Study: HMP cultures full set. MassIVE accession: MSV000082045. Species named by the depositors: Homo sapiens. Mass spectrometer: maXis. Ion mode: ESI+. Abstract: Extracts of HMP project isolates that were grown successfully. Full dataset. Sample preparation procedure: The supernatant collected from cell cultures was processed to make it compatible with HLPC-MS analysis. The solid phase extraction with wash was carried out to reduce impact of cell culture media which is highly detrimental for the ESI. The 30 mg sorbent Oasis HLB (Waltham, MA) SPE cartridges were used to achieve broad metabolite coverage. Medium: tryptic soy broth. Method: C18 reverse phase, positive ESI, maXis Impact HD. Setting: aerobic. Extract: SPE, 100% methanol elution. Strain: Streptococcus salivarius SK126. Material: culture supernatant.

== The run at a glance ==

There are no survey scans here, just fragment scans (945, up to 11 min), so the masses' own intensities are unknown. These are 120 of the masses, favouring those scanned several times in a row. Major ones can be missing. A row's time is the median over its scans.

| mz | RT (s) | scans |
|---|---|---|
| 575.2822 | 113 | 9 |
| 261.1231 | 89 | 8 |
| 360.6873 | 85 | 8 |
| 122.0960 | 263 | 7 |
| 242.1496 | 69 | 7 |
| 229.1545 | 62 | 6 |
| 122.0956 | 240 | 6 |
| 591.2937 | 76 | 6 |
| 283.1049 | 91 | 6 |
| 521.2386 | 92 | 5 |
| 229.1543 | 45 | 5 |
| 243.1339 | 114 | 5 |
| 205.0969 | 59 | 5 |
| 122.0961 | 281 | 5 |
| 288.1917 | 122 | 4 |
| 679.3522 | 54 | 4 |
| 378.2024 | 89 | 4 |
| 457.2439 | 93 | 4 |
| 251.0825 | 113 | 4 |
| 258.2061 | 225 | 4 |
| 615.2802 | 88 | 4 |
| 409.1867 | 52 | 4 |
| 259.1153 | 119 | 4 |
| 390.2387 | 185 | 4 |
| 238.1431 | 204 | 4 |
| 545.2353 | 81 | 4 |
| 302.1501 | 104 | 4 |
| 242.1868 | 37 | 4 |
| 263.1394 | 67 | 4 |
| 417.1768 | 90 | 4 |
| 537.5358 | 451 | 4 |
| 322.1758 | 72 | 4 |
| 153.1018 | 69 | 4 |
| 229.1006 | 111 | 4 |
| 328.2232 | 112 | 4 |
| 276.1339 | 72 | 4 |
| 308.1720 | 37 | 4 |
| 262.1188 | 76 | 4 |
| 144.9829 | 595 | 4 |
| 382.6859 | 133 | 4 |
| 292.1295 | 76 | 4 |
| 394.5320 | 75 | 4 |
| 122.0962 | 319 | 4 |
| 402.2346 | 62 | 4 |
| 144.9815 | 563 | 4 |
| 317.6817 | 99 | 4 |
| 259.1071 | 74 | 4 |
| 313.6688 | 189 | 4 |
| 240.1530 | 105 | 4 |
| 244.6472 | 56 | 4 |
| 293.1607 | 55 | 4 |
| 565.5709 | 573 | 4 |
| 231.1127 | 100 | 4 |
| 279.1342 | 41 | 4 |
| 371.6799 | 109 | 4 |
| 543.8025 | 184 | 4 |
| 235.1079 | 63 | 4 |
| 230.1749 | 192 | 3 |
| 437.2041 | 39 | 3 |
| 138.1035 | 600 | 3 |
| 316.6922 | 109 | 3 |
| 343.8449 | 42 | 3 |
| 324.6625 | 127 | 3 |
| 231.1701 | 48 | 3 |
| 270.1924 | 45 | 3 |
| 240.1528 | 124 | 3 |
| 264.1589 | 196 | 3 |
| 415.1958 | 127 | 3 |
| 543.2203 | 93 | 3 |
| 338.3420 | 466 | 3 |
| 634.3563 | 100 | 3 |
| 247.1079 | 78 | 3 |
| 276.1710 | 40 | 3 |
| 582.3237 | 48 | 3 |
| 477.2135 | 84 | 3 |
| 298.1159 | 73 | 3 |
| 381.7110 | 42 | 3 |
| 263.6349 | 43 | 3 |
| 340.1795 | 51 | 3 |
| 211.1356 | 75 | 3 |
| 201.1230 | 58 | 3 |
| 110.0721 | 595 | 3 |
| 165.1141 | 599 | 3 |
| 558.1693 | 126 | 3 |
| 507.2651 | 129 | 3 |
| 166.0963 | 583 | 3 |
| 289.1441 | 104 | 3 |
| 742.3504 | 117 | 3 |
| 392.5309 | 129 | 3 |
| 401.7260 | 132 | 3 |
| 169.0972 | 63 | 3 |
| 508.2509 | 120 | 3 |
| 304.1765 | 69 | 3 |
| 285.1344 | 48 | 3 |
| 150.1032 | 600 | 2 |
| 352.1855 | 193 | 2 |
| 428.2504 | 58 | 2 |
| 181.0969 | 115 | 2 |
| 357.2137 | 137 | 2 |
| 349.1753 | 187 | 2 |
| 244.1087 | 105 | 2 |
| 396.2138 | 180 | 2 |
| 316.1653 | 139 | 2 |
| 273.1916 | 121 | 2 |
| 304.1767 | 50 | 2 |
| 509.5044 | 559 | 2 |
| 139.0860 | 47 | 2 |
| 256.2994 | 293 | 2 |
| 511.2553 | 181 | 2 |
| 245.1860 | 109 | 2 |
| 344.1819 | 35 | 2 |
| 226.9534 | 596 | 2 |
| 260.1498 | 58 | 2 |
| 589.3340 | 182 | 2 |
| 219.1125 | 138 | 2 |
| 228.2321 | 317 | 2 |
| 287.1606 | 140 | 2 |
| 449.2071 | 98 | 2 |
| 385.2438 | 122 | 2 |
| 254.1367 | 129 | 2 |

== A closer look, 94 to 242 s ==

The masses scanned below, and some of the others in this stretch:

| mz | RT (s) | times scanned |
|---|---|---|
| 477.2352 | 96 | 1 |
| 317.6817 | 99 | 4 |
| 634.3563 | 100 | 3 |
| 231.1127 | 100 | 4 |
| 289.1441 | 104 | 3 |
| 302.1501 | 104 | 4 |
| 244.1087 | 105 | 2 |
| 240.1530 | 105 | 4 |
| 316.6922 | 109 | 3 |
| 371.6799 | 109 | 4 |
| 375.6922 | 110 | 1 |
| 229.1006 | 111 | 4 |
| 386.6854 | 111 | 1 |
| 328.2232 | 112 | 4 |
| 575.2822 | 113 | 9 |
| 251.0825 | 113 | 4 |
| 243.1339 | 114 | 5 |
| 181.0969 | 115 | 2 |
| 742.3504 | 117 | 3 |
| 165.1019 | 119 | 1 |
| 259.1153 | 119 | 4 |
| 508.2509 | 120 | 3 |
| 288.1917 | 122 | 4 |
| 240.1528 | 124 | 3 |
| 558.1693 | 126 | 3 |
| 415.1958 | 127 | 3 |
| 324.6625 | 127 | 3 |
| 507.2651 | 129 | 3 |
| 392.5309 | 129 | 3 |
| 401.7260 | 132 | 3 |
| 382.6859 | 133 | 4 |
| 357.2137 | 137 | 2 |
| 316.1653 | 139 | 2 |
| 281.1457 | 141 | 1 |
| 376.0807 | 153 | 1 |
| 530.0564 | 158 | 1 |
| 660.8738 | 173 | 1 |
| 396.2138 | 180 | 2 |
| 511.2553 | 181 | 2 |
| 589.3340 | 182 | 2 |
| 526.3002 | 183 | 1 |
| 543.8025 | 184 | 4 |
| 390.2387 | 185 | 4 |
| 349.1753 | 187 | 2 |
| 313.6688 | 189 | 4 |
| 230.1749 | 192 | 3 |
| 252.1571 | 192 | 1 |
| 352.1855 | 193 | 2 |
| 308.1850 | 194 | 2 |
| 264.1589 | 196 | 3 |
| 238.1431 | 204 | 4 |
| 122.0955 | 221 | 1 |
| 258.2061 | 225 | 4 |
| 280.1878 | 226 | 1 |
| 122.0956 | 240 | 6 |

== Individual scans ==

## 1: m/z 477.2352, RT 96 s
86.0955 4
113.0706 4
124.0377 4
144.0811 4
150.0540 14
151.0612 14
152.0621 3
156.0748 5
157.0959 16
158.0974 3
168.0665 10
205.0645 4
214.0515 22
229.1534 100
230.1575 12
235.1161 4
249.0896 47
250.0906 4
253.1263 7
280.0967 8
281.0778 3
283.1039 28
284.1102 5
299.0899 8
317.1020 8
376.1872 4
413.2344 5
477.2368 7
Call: Likely formula C20H36N4O7S ([M+H]+, ion C20H37N4O7S+).
Annotated peaks:
  m/z 113.0706 C5H9N2O+
  m/z 144.0811 C10H10N+
  m/z 150.0540 C8H8NO2+
  m/z 151.0612 C6H7N4O+
  m/z 157.0959 C7H13N2O2+
  m/z 214.0515 C9H12NO3S+
  m/z 229.1534 C11H21N2O3+
  m/z 299.0899 C9H19N2O7S+
  m/z 413.2344 C19H33N4O6+ (CH4OS lost)
  m/z 477.2368 C20H37N4O7S+ (precursor)

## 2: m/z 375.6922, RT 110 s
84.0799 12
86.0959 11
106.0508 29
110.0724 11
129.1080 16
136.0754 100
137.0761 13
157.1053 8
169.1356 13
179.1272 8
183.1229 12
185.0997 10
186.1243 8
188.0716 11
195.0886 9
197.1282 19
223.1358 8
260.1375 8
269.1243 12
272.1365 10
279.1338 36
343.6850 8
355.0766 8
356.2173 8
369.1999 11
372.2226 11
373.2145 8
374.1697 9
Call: Fragments with one fitting formula: 86.0959 C5H12N+, 84.0799 C5H10N+. No confident formula. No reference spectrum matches.

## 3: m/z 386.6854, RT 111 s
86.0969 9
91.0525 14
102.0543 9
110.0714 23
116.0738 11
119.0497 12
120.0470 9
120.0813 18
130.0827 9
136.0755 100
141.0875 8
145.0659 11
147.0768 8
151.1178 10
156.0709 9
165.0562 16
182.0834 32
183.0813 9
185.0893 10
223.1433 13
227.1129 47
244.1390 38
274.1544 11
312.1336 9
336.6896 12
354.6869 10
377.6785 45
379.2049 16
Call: Fragments with one fitting formula: 120.0813 C8H10N+, 102.0543 C4H8NO2+, 86.0969 C5H12N+. No confident formula. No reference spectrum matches.

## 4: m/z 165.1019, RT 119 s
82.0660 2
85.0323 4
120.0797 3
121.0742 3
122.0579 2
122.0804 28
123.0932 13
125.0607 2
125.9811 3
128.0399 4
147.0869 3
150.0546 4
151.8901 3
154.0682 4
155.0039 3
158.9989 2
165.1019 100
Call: Best ion formula, uncertain: C9H13N2O+. A better scan would help confirm this.

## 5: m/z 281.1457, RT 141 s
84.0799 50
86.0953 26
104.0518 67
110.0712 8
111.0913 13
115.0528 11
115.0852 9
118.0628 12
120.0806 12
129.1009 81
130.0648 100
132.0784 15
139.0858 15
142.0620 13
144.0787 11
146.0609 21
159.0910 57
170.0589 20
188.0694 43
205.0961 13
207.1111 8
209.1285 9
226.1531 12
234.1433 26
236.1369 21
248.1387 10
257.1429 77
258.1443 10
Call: Fragments with one fitting formula: 115.0852 C5H11N2O+, 111.0913 C6H11N2+, 86.0953 C5H12N+, 84.0799 C5H10N+. No confident formula. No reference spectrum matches.

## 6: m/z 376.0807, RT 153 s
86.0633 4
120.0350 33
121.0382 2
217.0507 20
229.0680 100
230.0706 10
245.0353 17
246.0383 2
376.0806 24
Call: Tentative formulas, best first: C13H18N3O8S+ 0.37. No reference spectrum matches.

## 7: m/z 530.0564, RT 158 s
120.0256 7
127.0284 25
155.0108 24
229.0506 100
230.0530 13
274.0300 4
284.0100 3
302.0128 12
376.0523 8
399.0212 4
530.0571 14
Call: Tentative formulas, best first: C15H22N3O14P2+ 0.25. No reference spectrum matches.

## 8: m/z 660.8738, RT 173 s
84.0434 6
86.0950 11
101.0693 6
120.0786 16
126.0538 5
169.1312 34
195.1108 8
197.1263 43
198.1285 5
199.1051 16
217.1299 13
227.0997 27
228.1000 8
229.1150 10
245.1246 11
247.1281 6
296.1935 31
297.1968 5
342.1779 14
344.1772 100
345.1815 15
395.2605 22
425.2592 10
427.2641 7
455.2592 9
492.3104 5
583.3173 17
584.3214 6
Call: Fragments with one fitting formula: 101.0693 C4H9N2O+, 86.0950 C5H12N+. No confident formula. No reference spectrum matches.

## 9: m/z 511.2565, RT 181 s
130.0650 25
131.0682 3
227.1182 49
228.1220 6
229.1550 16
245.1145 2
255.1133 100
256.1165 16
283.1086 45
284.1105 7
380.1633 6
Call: Likely formula C27H34N4O6 ([M+H]+, ion C27H35N4O6+).
Annotated peaks:
  m/z 130.0650 C9H8N+
  m/z 227.1182 C14H15N2O+
  m/z 229.1550 C11H21N2O3+
  m/z 255.1133 C15H15N2O2+
  m/z 283.1086 C16H15N2O3+
  m/z 380.1633 C26H22NO2+

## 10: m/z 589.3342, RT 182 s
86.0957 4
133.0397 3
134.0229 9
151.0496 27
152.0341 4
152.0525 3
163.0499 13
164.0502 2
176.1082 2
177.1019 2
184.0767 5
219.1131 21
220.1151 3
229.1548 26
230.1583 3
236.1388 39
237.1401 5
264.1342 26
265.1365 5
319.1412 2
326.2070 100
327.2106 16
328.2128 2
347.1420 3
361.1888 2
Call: Likely formula C29H44N6O7 ([M+H]+, ion C29H45N6O7+).
Annotated peaks:
  m/z 86.0957 C5H12N+
  m/z 134.0229 C7H4NO2+
  m/z 151.0496 C7H7N2O2+
  m/z 163.0499 C8H7N2O2+
  m/z 219.1131 C12H15N2O2+
  m/z 229.1548 C11H21N2O3+
  m/z 236.1388 C12H18N3O2+
  m/z 264.1342 C13H18N3O3+
  m/z 326.2070 C16H28N3O4+

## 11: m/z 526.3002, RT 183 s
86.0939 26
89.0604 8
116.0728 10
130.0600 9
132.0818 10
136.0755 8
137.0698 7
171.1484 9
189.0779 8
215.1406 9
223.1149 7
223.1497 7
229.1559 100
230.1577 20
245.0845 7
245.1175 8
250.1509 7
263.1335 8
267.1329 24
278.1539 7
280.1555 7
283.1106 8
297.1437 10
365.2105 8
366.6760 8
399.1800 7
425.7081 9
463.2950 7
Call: Fragments with one fitting formula: 89.0604 C4H9O2+. No confident formula. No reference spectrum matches.

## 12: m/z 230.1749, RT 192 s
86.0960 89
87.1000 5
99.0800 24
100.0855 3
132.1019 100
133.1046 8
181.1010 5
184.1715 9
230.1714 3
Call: Likely formula C12H23NO3 ([M+H]+, ion C12H24NO3+). Class: Carboxylic acids and derivatives.
Annotated peaks:
  m/z 86.0960 C5H12N+
  m/z 99.0800 C6H11O+
  m/z 132.1019 C6H14NO2+ (C6H10O lost)
  m/z 230.1714 C12H24NO3+ (precursor)

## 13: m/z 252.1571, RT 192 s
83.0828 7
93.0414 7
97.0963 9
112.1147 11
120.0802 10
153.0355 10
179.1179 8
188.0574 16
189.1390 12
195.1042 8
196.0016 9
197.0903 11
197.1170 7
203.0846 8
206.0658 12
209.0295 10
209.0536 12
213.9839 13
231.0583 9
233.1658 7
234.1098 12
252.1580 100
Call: Comes out with scan 12, and together they fit one molecule, C12H23NO3, as [M+H]+ there and [M+Na]+ here. That would make the ion C12H23NNaO3+.

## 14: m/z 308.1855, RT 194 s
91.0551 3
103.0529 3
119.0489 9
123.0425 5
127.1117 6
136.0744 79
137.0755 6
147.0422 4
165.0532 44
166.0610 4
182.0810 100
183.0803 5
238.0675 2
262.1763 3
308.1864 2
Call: [M+H]+ of Tyr-C8:0 (C17H25NO4); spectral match. CCCCCCCC(=O)NC(Cc1ccc(O)cc1)C(=O)O Isomers are not excluded. (Organic acids and derivatives / Carboxylic acids and derivatives).
Annotated peaks:
  m/z 119.0489 C8H7O+
  m/z 123.0425 C7H7O2+
  m/z 127.1117 C8H15O+ from *C(=O)CCCCCCC
  m/z 136.0744 C8H10NO+ tyrosine immonium
  m/z 147.0422 C9H7O2+
  m/z 165.0532 C9H9O3+ from *C(Cc1ccc(O)cc1)C(=O)O
  m/z 182.0810 C9H12NO3+ from *NC(Cc1ccc(O)cc1)C(=O)O
  m/z 308.1864 C17H26NO4+ (precursor)

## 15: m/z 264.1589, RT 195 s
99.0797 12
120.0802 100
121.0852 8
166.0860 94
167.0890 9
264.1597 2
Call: Neutral formula C15H21NO3 ([M+H]+); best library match Phe-C6:0, SMILES CCCCCC(=O)NC(Cc1ccccc1)C(=O)O. No standard was run, so an isomer is possible.
Annotated peaks:
  m/z 99.0797 C6H11O+ from *C(=O)CCCCC
  m/z 120.0802 C8H10N+ phenylalanine immonium
  m/z 166.0860 C9H12NO2+ from *NC(Cc1ccccc1)C(=O)O
  m/z 264.1597 C15H22NO3+ (precursor)

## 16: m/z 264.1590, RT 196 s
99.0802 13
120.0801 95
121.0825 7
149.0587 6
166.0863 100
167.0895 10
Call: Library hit: Phe-C6:0; C15H21NO3; [M+H]+; CCCCCC(=O)NC(Cc1ccccc1)C(=O)O.
Annotated peaks:
  m/z 99.0802 C6H11O+ from *C(=O)CCCCC
  m/z 120.0801 C8H10N+ phenylalanine immonium
  m/z 149.0587 C9H9O2+ from *C(Cc1ccccc1)C(=O)O
  m/z 166.0863 C9H12NO2+ from *NC(Cc1ccccc1)C(=O)O

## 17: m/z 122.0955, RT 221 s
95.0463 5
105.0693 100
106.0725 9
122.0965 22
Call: Ion formula C8H12N+; adduct and structure open. Class: Benzene and substituted derivatives.
Annotated peaks:
  m/z 105.0693 C8H9+ (NH3 lost)
  m/z 122.0965 C8H12N+ (precursor)

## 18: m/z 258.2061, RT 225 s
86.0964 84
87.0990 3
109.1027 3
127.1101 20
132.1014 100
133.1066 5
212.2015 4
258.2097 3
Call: Likely formula C14H27NO3 ([M+H]+, ion C14H28NO3+). Class: Carboxylic acids and derivatives.
Structure candidates for C14H27NO3 [M+H]+, most likely first:
  Leu-C8:0, CCCCCCCC(=O)NC(CC(C)C)C(=O)O 14%
  3-methyl-2-(octanoylamino)pentanoic acid, CCCCCCCC(=O)NC(C(=O)O)C(C)CC (in silico) 6%
  none of these 80%
Annotated peaks:
  m/z 86.0964 C5H12N+
  m/z 127.1101 C8H15O+
  m/z 132.1014 C6H14NO2+
  m/z 212.2015 C13H26NO+ (CH2O2 lost)

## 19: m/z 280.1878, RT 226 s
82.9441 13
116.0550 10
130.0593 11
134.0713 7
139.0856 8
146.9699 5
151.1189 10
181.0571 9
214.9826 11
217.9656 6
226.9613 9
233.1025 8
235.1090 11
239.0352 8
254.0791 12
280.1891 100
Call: Elutes with scan 18, and together they fit one molecule, C14H27NO3, as [M+H]+ there and [M+Na]+ here. That would make the ion C14H27NNaO3+.

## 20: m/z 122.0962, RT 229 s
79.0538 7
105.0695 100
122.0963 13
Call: Ion formula C8H12N+; adduct and structure open.
Annotated peaks:
  m/z 79.0538 C6H7+ (C2H5N lost)
  m/z 105.0695 C8H9+ (NH3 lost)
  m/z 122.0963 C8H12N+ (precursor)

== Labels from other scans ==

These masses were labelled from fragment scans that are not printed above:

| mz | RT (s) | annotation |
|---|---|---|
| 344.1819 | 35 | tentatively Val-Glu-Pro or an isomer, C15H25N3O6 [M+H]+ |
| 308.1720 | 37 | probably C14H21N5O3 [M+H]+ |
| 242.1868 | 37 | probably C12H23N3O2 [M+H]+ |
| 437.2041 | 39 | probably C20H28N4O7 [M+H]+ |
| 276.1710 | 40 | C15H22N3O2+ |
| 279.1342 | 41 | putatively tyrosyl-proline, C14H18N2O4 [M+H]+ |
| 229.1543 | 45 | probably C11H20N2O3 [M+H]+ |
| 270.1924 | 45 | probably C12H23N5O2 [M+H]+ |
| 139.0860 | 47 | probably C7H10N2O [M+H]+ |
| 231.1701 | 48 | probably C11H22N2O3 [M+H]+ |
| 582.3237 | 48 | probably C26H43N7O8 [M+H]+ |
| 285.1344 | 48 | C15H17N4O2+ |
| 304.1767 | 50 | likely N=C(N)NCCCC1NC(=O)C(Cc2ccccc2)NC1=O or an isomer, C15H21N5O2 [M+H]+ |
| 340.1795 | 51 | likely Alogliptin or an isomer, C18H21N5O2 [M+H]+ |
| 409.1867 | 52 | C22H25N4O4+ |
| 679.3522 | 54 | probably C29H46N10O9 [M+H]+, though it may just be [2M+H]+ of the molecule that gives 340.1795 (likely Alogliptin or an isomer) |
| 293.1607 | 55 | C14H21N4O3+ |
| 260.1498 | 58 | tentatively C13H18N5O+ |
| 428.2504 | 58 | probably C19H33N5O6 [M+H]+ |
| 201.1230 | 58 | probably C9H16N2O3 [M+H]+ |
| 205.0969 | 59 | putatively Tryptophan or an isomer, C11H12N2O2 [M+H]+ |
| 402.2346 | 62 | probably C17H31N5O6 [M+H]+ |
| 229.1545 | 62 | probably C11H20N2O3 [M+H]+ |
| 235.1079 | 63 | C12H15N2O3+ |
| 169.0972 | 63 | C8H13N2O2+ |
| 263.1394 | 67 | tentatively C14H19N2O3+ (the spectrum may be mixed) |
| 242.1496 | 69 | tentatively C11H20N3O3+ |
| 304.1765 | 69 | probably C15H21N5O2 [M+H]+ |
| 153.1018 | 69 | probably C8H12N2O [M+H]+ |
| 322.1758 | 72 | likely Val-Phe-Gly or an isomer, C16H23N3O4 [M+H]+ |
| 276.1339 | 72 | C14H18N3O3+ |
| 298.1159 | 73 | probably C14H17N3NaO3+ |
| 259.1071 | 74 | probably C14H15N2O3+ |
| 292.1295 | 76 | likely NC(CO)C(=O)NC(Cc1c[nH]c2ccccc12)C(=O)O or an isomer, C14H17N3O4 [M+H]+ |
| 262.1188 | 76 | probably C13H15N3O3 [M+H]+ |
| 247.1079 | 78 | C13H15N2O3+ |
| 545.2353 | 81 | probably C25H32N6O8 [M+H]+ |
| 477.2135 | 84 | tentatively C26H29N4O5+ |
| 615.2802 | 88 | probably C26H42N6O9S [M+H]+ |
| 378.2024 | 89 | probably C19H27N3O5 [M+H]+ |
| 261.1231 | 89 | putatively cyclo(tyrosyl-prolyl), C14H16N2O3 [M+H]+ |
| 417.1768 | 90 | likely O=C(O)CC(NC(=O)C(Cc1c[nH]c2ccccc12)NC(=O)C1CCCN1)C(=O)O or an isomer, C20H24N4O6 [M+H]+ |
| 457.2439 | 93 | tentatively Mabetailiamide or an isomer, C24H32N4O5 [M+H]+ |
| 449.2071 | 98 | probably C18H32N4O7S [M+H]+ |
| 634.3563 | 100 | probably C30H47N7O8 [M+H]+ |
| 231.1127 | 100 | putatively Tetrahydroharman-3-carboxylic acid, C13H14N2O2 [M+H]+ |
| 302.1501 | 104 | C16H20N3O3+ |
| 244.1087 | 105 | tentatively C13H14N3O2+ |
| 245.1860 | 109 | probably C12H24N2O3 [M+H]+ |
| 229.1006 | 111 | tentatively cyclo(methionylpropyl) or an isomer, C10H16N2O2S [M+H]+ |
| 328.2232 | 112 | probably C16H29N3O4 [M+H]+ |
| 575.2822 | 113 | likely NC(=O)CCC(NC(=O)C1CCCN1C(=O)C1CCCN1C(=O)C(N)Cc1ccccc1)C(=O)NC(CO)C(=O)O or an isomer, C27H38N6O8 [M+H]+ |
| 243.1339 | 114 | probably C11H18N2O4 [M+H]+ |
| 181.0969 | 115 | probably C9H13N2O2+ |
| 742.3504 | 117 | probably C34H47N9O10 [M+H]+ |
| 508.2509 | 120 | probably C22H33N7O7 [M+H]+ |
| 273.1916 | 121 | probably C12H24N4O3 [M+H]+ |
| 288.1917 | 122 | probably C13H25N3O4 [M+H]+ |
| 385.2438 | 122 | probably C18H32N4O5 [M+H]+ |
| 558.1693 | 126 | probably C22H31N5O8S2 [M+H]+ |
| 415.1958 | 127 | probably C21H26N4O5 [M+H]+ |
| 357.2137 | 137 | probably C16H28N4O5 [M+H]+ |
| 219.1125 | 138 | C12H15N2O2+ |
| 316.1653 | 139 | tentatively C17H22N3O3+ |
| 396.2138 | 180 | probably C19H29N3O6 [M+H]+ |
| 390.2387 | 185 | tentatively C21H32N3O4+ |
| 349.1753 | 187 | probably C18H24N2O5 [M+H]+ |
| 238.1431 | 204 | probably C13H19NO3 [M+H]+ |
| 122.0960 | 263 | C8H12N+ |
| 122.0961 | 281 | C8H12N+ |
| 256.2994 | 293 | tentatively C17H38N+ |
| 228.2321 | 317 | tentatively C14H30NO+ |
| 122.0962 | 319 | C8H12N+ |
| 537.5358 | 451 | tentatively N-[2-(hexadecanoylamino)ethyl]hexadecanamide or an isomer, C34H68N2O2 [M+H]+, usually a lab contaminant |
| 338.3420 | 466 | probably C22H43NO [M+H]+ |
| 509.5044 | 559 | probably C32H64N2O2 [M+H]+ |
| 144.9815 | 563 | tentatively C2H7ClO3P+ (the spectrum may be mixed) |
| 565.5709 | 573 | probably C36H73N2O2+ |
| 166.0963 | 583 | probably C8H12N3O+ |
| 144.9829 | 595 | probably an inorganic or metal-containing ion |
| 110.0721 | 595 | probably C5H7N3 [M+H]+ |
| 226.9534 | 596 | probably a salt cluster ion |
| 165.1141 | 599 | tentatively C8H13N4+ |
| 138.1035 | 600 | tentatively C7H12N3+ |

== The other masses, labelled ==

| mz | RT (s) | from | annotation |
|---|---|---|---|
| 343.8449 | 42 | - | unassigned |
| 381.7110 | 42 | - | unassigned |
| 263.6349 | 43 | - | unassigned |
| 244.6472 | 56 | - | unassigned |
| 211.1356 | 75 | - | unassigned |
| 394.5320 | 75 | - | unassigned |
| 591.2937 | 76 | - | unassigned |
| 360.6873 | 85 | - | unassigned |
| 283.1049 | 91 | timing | probably [M+Na]+ of the molecule that gives 261.1231 (putatively cyclo(tyrosyl-prolyl)) |
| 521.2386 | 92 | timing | probably [2M+H]+ of the molecule that gives 261.1231 (putatively cyclo(tyrosyl-prolyl)) |
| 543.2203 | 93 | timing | probably [2M+Na]+ of the molecule that gives 261.1231 (putatively cyclo(tyrosyl-prolyl)) |
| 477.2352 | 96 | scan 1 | probably C20H36N4O7S [M+H]+ |
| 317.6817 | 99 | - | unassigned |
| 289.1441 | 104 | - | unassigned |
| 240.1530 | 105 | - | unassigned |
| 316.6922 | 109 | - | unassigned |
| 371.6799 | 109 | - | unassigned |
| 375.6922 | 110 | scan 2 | unassigned |
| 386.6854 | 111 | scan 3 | unassigned |
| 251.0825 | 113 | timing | probably [M+Na]+ of the molecule that gives 229.1006 (tentatively cyclo(methionylpropyl) or an isomer) |
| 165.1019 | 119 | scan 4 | tentatively C9H13N2O+ |
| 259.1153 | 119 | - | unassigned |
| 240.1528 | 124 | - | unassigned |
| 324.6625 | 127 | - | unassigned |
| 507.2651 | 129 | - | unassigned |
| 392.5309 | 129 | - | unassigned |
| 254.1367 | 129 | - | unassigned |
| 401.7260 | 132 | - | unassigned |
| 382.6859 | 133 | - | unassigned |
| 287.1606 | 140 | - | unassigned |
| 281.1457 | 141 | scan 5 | unassigned |
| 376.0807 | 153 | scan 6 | unassigned |
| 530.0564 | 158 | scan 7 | unassigned |
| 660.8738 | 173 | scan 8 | unassigned |
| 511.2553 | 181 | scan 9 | probably C27H34N4O6 [M+H]+ |
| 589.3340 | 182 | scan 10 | probably C29H44N6O7 [M+H]+ |
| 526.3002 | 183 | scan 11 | unassigned |
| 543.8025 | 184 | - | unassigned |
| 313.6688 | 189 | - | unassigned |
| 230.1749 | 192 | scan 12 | probably C12H23NO3 [M+H]+ |
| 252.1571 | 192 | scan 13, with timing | probably [M+Na]+ of the molecule that gives 230.1749 (C12H23NO3) |
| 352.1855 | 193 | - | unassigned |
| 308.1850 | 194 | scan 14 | putatively Tyr-C8:0, C17H25NO4 [M+H]+ |
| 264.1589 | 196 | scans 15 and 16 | putatively Phe-C6:0, C15H21NO3 [M+H]+ |
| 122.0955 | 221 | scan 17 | C8H12N+ |
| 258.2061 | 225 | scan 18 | probably C14H27NO3 [M+H]+ |
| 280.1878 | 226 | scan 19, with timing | probably [M+Na]+ of the molecule that gives 258.2061 (C14H27NO3) |
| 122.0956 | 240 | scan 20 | C8H12N+ |
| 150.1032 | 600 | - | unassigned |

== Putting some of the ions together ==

- At 89 s, 4 masses probably come from one molecule, putatively cyclo(tyrosyl-prolyl) (C14H16N2O3): 261.1231 [M+H]+, 283.1049 [M+Na]+, 521.2386 [2M+H]+ and 543.2203 [2M+Na]+.
- At 111 s, 2 masses probably come from one molecule, tentatively cyclo(methionylpropyl) or an isomer (C10H16N2O2S): 229.1006 [M+H]+ and 251.0825 [M+Na]+.
- At 192 s, 2 masses probably come from one molecule, C12H23NO3: 230.1749 [M+H]+ and 252.1571 [M+Na]+.
- At 225 s, 2 masses probably come from one molecule, C14H27NO3: 258.2061 [M+H]+ and 280.1878 [M+Na]+.